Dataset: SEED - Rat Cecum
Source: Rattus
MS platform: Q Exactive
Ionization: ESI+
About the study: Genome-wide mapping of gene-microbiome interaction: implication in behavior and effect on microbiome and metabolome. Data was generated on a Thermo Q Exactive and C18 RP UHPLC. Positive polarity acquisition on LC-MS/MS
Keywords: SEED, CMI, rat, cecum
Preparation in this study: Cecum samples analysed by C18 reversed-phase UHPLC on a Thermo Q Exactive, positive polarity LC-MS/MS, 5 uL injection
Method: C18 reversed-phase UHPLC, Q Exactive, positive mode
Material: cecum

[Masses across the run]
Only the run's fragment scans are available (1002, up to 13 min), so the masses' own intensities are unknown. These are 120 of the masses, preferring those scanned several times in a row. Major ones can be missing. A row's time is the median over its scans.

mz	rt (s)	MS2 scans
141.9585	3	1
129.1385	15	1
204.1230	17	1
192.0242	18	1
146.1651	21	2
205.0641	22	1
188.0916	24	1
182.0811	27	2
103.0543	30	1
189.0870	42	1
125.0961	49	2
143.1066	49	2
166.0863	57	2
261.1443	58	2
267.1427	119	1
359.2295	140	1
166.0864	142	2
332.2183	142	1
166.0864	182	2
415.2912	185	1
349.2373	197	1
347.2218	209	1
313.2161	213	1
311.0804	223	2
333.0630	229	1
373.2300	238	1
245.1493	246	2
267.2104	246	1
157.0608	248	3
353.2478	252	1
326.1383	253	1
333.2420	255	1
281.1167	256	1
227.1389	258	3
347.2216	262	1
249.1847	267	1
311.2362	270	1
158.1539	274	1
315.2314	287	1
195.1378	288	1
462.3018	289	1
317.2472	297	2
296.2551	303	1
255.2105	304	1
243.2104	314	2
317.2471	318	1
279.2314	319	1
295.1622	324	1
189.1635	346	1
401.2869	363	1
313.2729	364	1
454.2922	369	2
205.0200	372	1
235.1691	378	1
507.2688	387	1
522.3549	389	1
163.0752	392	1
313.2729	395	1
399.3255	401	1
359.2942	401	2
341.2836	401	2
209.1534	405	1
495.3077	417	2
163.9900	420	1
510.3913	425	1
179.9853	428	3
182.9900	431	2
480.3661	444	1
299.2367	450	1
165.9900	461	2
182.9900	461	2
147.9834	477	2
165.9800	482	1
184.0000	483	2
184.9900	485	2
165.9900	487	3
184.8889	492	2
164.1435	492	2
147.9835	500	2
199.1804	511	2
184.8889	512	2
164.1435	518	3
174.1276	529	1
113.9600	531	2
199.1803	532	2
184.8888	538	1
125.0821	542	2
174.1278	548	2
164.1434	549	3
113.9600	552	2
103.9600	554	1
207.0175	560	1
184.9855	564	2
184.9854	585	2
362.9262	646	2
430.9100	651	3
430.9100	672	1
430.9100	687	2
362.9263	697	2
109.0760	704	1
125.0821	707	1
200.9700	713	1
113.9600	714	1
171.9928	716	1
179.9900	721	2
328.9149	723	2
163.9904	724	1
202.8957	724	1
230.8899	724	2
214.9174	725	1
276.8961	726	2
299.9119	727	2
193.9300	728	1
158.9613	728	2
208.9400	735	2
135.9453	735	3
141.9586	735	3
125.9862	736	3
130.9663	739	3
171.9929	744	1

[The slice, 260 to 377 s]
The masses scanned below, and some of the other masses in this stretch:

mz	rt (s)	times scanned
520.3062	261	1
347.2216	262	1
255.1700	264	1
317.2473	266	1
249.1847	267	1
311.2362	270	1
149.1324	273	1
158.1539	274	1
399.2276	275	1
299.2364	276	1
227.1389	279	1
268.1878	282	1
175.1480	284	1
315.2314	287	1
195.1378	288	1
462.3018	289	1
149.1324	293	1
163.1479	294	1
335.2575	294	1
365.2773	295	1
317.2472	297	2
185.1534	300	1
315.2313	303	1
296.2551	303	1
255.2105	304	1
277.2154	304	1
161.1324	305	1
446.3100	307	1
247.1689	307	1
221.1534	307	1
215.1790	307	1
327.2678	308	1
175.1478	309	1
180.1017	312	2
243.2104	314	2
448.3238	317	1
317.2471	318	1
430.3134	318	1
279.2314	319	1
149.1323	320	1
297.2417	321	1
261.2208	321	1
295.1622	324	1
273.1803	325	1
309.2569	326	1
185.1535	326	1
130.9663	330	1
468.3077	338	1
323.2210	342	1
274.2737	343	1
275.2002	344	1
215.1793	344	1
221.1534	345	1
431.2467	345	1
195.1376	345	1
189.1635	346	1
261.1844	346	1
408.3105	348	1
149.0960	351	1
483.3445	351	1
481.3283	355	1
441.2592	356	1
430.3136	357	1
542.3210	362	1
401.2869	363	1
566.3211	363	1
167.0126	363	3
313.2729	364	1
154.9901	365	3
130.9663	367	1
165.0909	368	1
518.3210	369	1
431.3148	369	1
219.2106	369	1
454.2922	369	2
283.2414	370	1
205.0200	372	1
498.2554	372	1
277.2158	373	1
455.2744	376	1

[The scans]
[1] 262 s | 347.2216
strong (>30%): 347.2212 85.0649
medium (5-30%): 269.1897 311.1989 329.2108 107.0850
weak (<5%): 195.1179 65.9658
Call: Likely formula C21H30O4 ([M+H]+, ion C21H31O4+). Class: Steroids and steroid derivatives.
Peak formulas, by exact mass: 85.0649: C5H9O+; 107.0850: C8H11+; 269.1897: C19H25O+; 329.2108: C21H29O3+; 347.2212: precursor
Possible structures for C21H30O4 [M+H]+ (probability): CC(=O)C1CCC2C3=CC(=O)C4CC(O)C(O)CC4(C)C3CCC12C: 6%; CC(=O)C1CCC2C3C(=O)C=C4CC(O)CCC4(C)C3C(O)CC12C: 6%; 6beta,11alpha-Dihydroxyprogesterone, CC(=O)C1CCC2C3CC(O)C4=CC(=O)CCC4(C)C3C(O)CC12C: 6%; CC(=O)C1CCC2C3CC(O)C4=CC(=O)CCC4(C)C3(O)CCC12C: 6%; CC(=O)C1CCC2C3CC(O)C4=CC(=O)CC(O)C4(C)C3CCC12C: 3%; none of these: 73%

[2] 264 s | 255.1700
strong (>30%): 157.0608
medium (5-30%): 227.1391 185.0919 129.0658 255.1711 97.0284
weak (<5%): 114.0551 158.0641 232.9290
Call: Likely formula C13H22N2O3 ([M+H]+, ion C13H23N2O3+). Class: Diazines.
Peak formulas, by exact mass: 97.0284: C5H5O2+; 114.0551: C5H8NO2+; 129.0658: C5H9N2O2+; 157.0608: C6H9N2O3+; 185.0919: C8H13N2O3+; 227.1391: C11H19N2O3+; 255.1711: precursor
Possible structures for C13H22N2O3 [M+H]+ (probability): 1,5-diethyl-5-pentan-2-yl-1,3-diazinane-2,4,6-trione, CCCC(C)C1(CC)C(=O)NC(=O)N(CC)C1=O: 13%; 5,5-diethyl-1-pentan-3-yl-1,3-diazinane-2,4,6-trione, CCC(CC)N1C(=O)NC(=O)C(CC)(CC)C1=O: 4%; none of these: 83%

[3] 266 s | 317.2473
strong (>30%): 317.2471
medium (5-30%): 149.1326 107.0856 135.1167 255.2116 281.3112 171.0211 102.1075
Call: Ion formula C21H33O2+; adduct and structure open.
Peak formulas, by exact mass: 107.0856: C8H11+; 135.1167: C10H15+; 149.1326: C11H17+; 317.2471: precursor
Possible structures for C21H32O2 [M+H]+ (probability): 3-Ethynyl-5alpha-androstane-3beta,17beta-diol, C#CC1(O)CCC2(C)C(CCC3C4CCC(O)C4(C)CCC32)C1: 16%; CC(=O)OC1CCC2C3CCC4CC=CCC4(C)C3CCC12C: 14%; CC12CC=CCC1CCC1C2CCC2(C)C1CCC21OCCO1: 11%; COC(=O)C1CCC2C3CCC4=CCCCC4(C)C3CCC12C: 7%; none of these: 52%

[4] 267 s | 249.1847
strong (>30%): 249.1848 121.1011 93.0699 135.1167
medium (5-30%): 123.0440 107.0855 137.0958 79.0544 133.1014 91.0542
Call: Ion formula C16H25O2+; adduct and structure open.
Peak formulas, by exact mass: 79.0544: C6H7+; 91.0542: C7H7+; 93.0699: C7H9+; 107.0855: C8H11+; 121.1011: C9H13+; 123.0440: C7H7O2+; 133.1014: C10H13+; 135.1167: C10H15+; 137.0958: C9H13O+; 249.1848: precursor

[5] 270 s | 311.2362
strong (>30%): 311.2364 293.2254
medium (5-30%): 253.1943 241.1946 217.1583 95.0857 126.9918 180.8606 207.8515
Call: Ion formula C22H31O+; adduct and structure open.
Peak formulas, by exact mass: 95.0857: C7H11+; 217.1583: C15H21O+; 241.1946: C18H25+; 253.1943: C19H25+; 293.2254: C22H29+; 311.2364: precursor

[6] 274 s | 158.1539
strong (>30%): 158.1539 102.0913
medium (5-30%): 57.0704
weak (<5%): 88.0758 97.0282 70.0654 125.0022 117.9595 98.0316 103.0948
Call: Likely formula C9H19NO ([M+H]+, ion C9H20NO+).
Peak formulas, by exact mass: 57.0704: C4H9+; 70.0654: C4H8N+; 88.0758: C4H10NO+; 102.0913: C5H12NO+; 158.1539: precursor

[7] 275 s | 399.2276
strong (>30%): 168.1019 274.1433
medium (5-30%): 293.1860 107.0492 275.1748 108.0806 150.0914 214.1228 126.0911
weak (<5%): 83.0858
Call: Likely formula C23H30N2O4 ([M+H]+, ion C23H31N2O4+).
Peak formulas, by exact mass: 83.0858: C6H11+; 107.0492: C7H7O+; 108.0806: C7H10N+; 126.0911: C7H12NO+; 150.0914: C9H12NO+; 168.1019: C9H14NO2+; 214.1228: C14H16NO+; 274.1433: C16H20NO3+; 275.1748: C16H23N2O2+; 293.1860: C16H25N2O3+

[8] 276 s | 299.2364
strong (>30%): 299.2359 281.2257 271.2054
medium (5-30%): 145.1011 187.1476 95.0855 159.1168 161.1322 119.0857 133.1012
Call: Ion formula C21H31O+; adduct and structure open. Class: Steroids and steroid derivatives.
Peak formulas, by exact mass: 95.0855: C7H11+; 119.0857: C9H11+; 133.1012: C10H13+; 145.1011: C11H13+; 159.1168: C12H15+; 161.1322: C12H17+; 187.1476: C14H19+; 271.2054: C19H27O+; 281.2257: C21H29+; 299.2359: precursor

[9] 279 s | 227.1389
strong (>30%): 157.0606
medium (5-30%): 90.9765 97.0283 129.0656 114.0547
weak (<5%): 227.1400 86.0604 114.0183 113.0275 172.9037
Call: Likely formula C11H18N2O3 ([M+H]+, ion C11H19N2O3+). Class: Azolidines.
Peak formulas, by exact mass: 97.0283: C5H5O2+; 114.0547: C5H8NO2+; 129.0656: C5H9N2O2+; 157.0606: C6H9N2O3+; 227.1400: precursor

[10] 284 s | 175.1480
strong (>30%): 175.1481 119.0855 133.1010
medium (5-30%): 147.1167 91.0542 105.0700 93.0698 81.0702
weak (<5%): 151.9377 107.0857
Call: Ion formula C13H19+; adduct and structure open.
Peak formulas, by exact mass: 81.0702: C6H9+; 91.0542: C7H7+; 93.0698: C7H9+; 105.0700: C8H9+; 107.0857: C8H11+; 119.0855: C9H11+; 133.1010: C10H13+; 147.1167: C11H15+; 175.1481: precursor
Possible structures for C13H20O [M+H-H2O]+ (probability): 2,5,5-trimethyl-1,3,6,7-tetrahydronaphthalen-2-ol, CC1(O)CC=C2C(=CCCC2(C)C)C1: 12%; CC1=CC2=CC(O)CC(C)(C)C2CC1 (in silico): 3%; none of these: 85%

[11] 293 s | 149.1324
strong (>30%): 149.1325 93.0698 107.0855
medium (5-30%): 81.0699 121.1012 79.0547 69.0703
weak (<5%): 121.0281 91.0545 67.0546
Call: Ion formula C11H17+; adduct and structure open.
Peak formulas, by exact mass: 67.0546: C5H7+; 69.0703: C5H9+; 79.0547: C6H7+; 81.0699: C6H9+; 91.0545: C7H7+; 93.0698: C7H9+; 107.0855: C8H11+; 121.1012: C9H13+; 149.1325: precursor

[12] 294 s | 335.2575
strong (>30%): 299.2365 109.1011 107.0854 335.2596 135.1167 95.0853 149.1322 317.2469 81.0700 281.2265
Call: Tentatively 11-Keto-pregnanediol, CC(O)C1CCC2C3CCC4CC(O)CCC4(C)C3C(=O)CC12C or a related isomer (C21H34O3, [M+H]+). Class: Steroids and steroid derivatives.
Peak formulas, by exact mass: 81.0700: C6H9+; 95.0853: C7H11+; 107.0854: C8H11+; 109.1011: C8H13+; 135.1167: C10H15+; 149.1322: C11H17+; 281.2265: C21H29+; 299.2365: C21H31O+; 317.2469: C21H33O2+; 335.2596: precursor
Possible structures for C21H34O3 [M+H]+ (probability): 11-Keto-pregnanediol, CC(O)C1CCC2C3CCC4CC(O)CCC4(C)C3C(=O)CC12C: 11%; none of these: 89%

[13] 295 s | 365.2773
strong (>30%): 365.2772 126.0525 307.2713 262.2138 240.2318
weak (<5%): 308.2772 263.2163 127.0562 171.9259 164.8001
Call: [M+Na]+ of C19H38N2O3: Lauramidopropyl betaine, CCCCCCCCCCCC(=O)NCCC[N+](C)(C)CC(=O)[O-], or an isomer much like it. Class: Carboxylic acids and derivatives.
Peak formulas, by exact mass: 126.0525: C4H9NNaO2+; 240.2318: C15H30NO+; 262.2138: C15H29NNaO+; 307.2713: C17H36N2NaO+; 365.2772: precursor

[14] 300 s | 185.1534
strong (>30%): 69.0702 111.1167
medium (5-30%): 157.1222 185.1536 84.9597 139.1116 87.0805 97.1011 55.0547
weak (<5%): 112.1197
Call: Ion formula C11H21O2+; adduct and structure open.
Peak formulas, by exact mass: 55.0547: C4H7+; 69.0702: C5H9+; 87.0805: C5H11O+; 97.1011: C7H13+; 111.1167: C8H15+; 139.1116: C9H15O+; 157.1222: C9H17O2+; 185.1536: precursor

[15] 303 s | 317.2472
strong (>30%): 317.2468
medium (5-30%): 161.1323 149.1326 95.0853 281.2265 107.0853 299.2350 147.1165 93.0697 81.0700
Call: Elutes with scan 12, and together they fit one molecule, C21H34O3, as [M+H]+ there and [M+H-H2O]+ here. That would make the ion C21H33O2+.
Peak formulas, by exact mass: 81.0700: C6H9+; 93.0697: C7H9+; 95.0853: C7H11+; 107.0853: C8H11+; 147.1165: C11H15+; 149.1326: C11H17+; 161.1323: C12H17+; 281.2265: C21H29+; 317.2468: precursor
Possible structures for C21H32O2 [M+H]+ (probability): CC(=O)C1=CCC2C3CCC4CC(O)CCC4(C)C3CCC12C: 23%; CC(=O)C1CC(=O)C2C3CCC4CCCCC4(C)C3CCC12C: 3%; none of these: 74%

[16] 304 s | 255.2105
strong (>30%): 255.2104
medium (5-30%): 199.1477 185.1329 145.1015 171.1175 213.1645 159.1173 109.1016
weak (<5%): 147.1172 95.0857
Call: Ion formula C19H27+; adduct and structure open.
Peak formulas, by exact mass: 95.0857: C7H11+; 109.1016: C8H13+; 145.1015: C11H13+; 147.1172: C11H15+; 159.1173: C12H15+; 171.1175: C13H15+; 185.1329: C14H17+; 199.1477: C15H19+; 213.1645: C16H21+; 255.2104: precursor

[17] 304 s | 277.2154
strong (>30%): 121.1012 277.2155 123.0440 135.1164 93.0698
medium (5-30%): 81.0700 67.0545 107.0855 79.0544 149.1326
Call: Ion formula C18H29O2+; adduct and structure open. Class: Fatty Acyls.
Peak formulas, by exact mass: 67.0545: C5H7+; 79.0544: C6H7+; 81.0700: C6H9+; 93.0698: C7H9+; 107.0855: C8H11+; 121.1012: C9H13+; 123.0440: C7H7O2+; 135.1164: C10H15+; 149.1326: C11H17+; 277.2155: precursor

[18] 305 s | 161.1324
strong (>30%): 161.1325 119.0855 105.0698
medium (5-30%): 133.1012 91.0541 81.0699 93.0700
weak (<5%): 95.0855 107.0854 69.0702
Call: Ion formula C12H17+; adduct and structure open.
Peak formulas, by exact mass: 69.0702: C5H9+; 81.0699: C6H9+; 91.0541: C7H7+; 93.0700: C7H9+; 95.0855: C7H11+; 105.0698: C8H9+; 107.0854: C8H11+; 119.0855: C9H11+; 133.1012: C10H13+; 161.1325: precursor

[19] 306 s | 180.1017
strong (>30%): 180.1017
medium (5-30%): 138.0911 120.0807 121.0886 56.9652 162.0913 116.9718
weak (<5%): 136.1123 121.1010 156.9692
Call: Ion formula C10H14NO2+; adduct and structure open.
Peak formulas, by exact mass: 120.0807: C8H10N+; 121.0886: C8H11N+•; 121.1010: C9H13+; 136.1123: C9H14N+; 138.0911: C8H12NO+; 162.0913: C10H12NO+; 180.1017: precursor

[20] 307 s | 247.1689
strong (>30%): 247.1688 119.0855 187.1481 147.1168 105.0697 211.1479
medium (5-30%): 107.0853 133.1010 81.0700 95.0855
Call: Ion formula C16H23O2+; adduct and structure open.
Peak formulas, by exact mass: 81.0700: C6H9+; 95.0855: C7H11+; 105.0697: C8H9+; 107.0853: C8H11+; 119.0855: C9H11+; 133.1010: C10H13+; 147.1168: C11H15+; 187.1481: C14H19+; 211.1479: C16H19+; 247.1688: precursor

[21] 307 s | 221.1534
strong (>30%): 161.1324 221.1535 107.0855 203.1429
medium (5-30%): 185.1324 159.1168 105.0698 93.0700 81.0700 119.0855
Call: Ion formula C14H21O2+; adduct and structure open.
Peak formulas, by exact mass: 81.0700: C6H9+; 93.0700: C7H9+; 105.0698: C8H9+; 107.0855: C8H11+; 119.0855: C9H11+; 159.1168: C12H15+; 161.1324: C12H17+; 185.1324: C14H17+; 203.1429: C14H19O+; 221.1535: precursor

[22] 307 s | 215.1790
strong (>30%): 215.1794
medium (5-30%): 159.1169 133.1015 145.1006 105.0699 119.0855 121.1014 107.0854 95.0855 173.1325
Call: Ion formula C16H23+; adduct and structure open.
Peak formulas, by exact mass: 95.0855: C7H11+; 105.0699: C8H9+; 107.0854: C8H11+; 119.0855: C9H11+; 121.1014: C9H13+; 133.1015: C10H13+; 145.1006: C11H13+; 159.1169: C12H15+; 173.1325: C13H17+; 215.1794: precursor

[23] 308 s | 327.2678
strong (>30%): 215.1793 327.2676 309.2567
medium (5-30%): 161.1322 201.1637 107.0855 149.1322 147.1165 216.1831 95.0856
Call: Ion formula C23H35O+; adduct and structure open. Class: Steroids and steroid derivatives.
Peak formulas, by exact mass: 95.0856: C7H11+; 107.0855: C8H11+; 147.1165: C11H15+; 149.1322: C11H17+; 161.1322: C12H17+; 201.1637: C15H21+; 215.1793: C16H23+; 309.2567: C23H33+; 327.2676: precursor
Possible structures for C23H34O [M+H]+ (probability): C=C1C=CCC23CCC4C(CCC5CC(O)CCC54C)C2CCC13: 7%; C#CC(C)C1CCC2C3CC=C4CC(O)CCC4(C)C3CCC12C: 6%; CC1CC(O)CC2CCC3=C4CCC5CCCCC5C4=CCC3C12: 3%; none of these: 84%

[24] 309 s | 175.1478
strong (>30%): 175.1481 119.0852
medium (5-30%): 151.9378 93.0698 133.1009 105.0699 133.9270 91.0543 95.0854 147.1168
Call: Ion formula C13H19+; adduct and structure open.
Peak formulas, by exact mass: 91.0543: C7H7+; 93.0698: C7H9+; 95.0854: C7H11+; 105.0699: C8H9+; 119.0852: C9H11+; 133.1009: C10H13+; 147.1168: C11H15+; 175.1481: precursor

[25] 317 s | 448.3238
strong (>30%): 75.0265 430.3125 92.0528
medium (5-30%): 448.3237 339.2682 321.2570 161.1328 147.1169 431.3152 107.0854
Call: Tentative composition C27H46NO2S+.
Peak formulas, by exact mass: 75.0265: C3H7S+; 92.0528: C3H10NS+; 107.0854: C8H11+; 147.1169: C11H15+; 161.1328: C12H17+; 321.2570: C24H33+; 339.2682: C24H35O+; 430.3125: C27H44NOS+; 448.3237: precursor

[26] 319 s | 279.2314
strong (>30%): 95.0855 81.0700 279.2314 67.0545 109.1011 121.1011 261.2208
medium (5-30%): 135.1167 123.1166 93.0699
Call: Ion formula C18H31O2+; adduct and structure open. Class: Fatty Acyls.
Peak formulas, by exact mass: 67.0545: C5H7+; 81.0700: C6H9+; 93.0699: C7H9+; 95.0855: C7H11+; 109.1011: C8H13+; 121.1011: C9H13+; 123.1166: C9H15+; 135.1167: C10H15+; 261.2208: C18H29O+; 279.2314: precursor

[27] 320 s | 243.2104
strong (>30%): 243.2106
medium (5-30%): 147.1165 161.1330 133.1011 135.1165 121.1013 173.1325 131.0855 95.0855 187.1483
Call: Ion formula C18H27+; adduct and structure open.
Peak formulas, by exact mass: 95.0855: C7H11+; 121.1013: C9H13+; 131.0855: C10H11+; 133.1011: C10H13+; 135.1165: C10H15+; 147.1165: C11H15+; 161.1330: C12H17+; 173.1325: C13H17+; 187.1483: C14H19+; 243.2106: precursor

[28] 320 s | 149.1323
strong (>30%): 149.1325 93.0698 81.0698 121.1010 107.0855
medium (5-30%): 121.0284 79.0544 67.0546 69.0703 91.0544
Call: Ion formula C11H17+; adduct and structure open.
Peak formulas, by exact mass: 67.0546: C5H7+; 69.0703: C5H9+; 79.0544: C6H7+; 81.0698: C6H9+; 91.0544: C7H7+; 93.0698: C7H9+; 107.0855: C8H11+; 121.1010: C9H13+; 149.1325: precursor

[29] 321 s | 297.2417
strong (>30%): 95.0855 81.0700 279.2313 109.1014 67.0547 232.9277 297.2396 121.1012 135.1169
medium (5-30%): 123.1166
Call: Ion formula C18H33O3+; adduct and structure open.
Peak formulas, by exact mass: 67.0547: C5H7+; 81.0700: C6H9+; 95.0855: C7H11+; 109.1014: C8H13+; 121.1012: C9H13+; 123.1166: C9H15+; 135.1169: C10H15+; 279.2313: C18H31O2+; 297.2396: precursor

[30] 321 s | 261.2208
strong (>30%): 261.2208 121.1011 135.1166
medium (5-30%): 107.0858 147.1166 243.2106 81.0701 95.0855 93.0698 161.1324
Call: Ion formula C18H29O+; adduct and structure open.
Peak formulas, by exact mass: 81.0701: C6H9+; 93.0698: C7H9+; 95.0855: C7H11+; 107.0858: C8H11+; 121.1011: C9H13+; 135.1166: C10H15+; 147.1166: C11H15+; 161.1324: C12H17+; 243.2106: C18H27+; 261.2208: precursor

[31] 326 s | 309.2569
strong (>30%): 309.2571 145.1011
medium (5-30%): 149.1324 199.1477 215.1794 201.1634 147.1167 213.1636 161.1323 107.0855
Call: Ion formula C23H33+; adduct and structure open. Possibly formed in the source.
Peak formulas, by exact mass: 107.0855: C8H11+; 145.1011: C11H13+; 147.1167: C11H15+; 149.1324: C11H17+; 161.1323: C12H17+; 199.1477: C15H19+; 201.1634: C15H21+; 213.1636: C16H21+; 215.1794: C16H23+; 309.2571: precursor

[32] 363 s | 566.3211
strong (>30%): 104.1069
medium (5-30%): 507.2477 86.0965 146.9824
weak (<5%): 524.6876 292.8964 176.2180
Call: A weak lead: LPC 20:4, C28H50NO7P, [M+Na]+.
Peak formulas, by exact mass: 86.0965: C5H12N+; 104.1069: C5H14NO+; 146.9824: C2H5NaO4P+; 507.2477: C25H41NaO7P+

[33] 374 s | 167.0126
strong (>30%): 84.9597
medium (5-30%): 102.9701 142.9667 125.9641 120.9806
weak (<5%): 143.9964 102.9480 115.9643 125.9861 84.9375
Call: Likely inorganic or metal-containing ion.

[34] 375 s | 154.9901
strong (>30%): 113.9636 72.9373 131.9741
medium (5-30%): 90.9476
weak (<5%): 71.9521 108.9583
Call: Likely inorganic or metal-containing ion.

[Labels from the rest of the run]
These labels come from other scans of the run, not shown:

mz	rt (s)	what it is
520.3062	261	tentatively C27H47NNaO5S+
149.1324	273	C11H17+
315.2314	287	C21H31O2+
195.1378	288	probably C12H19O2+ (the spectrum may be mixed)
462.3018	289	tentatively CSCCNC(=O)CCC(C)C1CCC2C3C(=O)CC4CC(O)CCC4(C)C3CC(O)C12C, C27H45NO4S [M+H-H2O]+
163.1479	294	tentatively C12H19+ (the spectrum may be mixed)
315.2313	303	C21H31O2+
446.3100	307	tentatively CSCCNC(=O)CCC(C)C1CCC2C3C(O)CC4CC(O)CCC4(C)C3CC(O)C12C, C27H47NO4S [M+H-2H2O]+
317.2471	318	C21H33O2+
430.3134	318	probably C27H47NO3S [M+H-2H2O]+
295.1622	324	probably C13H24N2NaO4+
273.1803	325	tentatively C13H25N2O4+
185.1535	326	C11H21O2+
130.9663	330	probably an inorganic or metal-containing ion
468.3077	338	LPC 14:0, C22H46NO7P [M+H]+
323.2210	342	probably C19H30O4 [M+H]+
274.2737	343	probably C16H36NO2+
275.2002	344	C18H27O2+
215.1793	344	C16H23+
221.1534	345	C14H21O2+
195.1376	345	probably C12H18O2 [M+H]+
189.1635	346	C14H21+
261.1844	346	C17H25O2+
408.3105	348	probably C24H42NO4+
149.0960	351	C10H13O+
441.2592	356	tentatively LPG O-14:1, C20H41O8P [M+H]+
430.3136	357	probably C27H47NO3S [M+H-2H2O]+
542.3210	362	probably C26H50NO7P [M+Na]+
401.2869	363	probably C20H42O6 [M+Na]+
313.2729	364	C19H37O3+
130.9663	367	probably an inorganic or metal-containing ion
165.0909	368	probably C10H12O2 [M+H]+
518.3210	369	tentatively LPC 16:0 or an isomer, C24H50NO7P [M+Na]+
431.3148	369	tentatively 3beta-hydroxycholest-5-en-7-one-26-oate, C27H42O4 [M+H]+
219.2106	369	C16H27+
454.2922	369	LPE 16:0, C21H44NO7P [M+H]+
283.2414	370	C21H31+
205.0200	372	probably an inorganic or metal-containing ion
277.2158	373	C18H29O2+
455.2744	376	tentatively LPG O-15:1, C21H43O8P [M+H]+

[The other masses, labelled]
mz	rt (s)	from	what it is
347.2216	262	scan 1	probably C21H30O4 [M+H]+
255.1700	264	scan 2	probably C13H22N2O3 [M+H]+
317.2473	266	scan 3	C21H33O2+
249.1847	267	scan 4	C16H25O2+
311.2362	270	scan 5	C22H31O+
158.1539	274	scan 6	probably C9H19NO [M+H]+
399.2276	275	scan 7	probably C23H30N2O4 [M+H]+
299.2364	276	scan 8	C21H31O+
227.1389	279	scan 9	probably C11H18N2O3 [M+H]+
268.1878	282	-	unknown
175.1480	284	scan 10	C13H19+
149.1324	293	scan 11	C11H17+
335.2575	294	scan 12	tentatively 11-Keto-pregnanediol or an isomer, C21H34O3 [M+H]+
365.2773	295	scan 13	Lauramidopropyl betaine or an isomer, C19H38N2O3 [M+Na]+, usually a lab contaminant
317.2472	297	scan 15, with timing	probably [M+H-H2O]+ of the molecule that gives 335.2575 (tentatively 11-Keto-pregnanediol or an isomer)
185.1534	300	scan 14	C11H21O2+
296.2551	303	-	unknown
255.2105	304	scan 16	C19H27+
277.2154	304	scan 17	C18H29O2+
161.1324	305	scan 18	C12H17+
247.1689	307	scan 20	C16H23O2+
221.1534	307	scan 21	C14H21O2+
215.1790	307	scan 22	C16H23+
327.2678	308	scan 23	C23H35O+
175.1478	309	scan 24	C13H19+
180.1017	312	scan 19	C10H14NO2+
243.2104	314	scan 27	C18H27+
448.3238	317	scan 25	tentatively C27H46NO2S+
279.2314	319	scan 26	C18H31O2+
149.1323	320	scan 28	C11H17+
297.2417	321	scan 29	C18H33O3+
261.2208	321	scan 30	C18H29O+
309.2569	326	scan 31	probably C23H33+
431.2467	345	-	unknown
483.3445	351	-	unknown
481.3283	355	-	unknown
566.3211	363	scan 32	tentatively LPC 20:4, C28H50NO7P [M+Na]+
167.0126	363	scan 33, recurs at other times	probably an inorganic or metal-containing ion (perhaps background, or a peak's tail)
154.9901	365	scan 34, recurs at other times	probably an inorganic or metal-containing ion (perhaps background, or a peak's tail)
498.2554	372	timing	probably [M+2Na-H]+ of the molecule that gives 454.2922 (LPE 16:0)

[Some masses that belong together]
- At 294 s, 2 masses probably come from one molecule, tentatively 11-Keto-pregnanediol or an isomer (C21H34O3): 335.2575 [M+H]+ and 317.2472 [M+H-H2O]+.
- At 369 s, 2 masses probably come from one molecule, LPE 16:0 (C21H44NO7P): 454.2922 [M+H]+ and 498.2554 [M+2Na-H]+.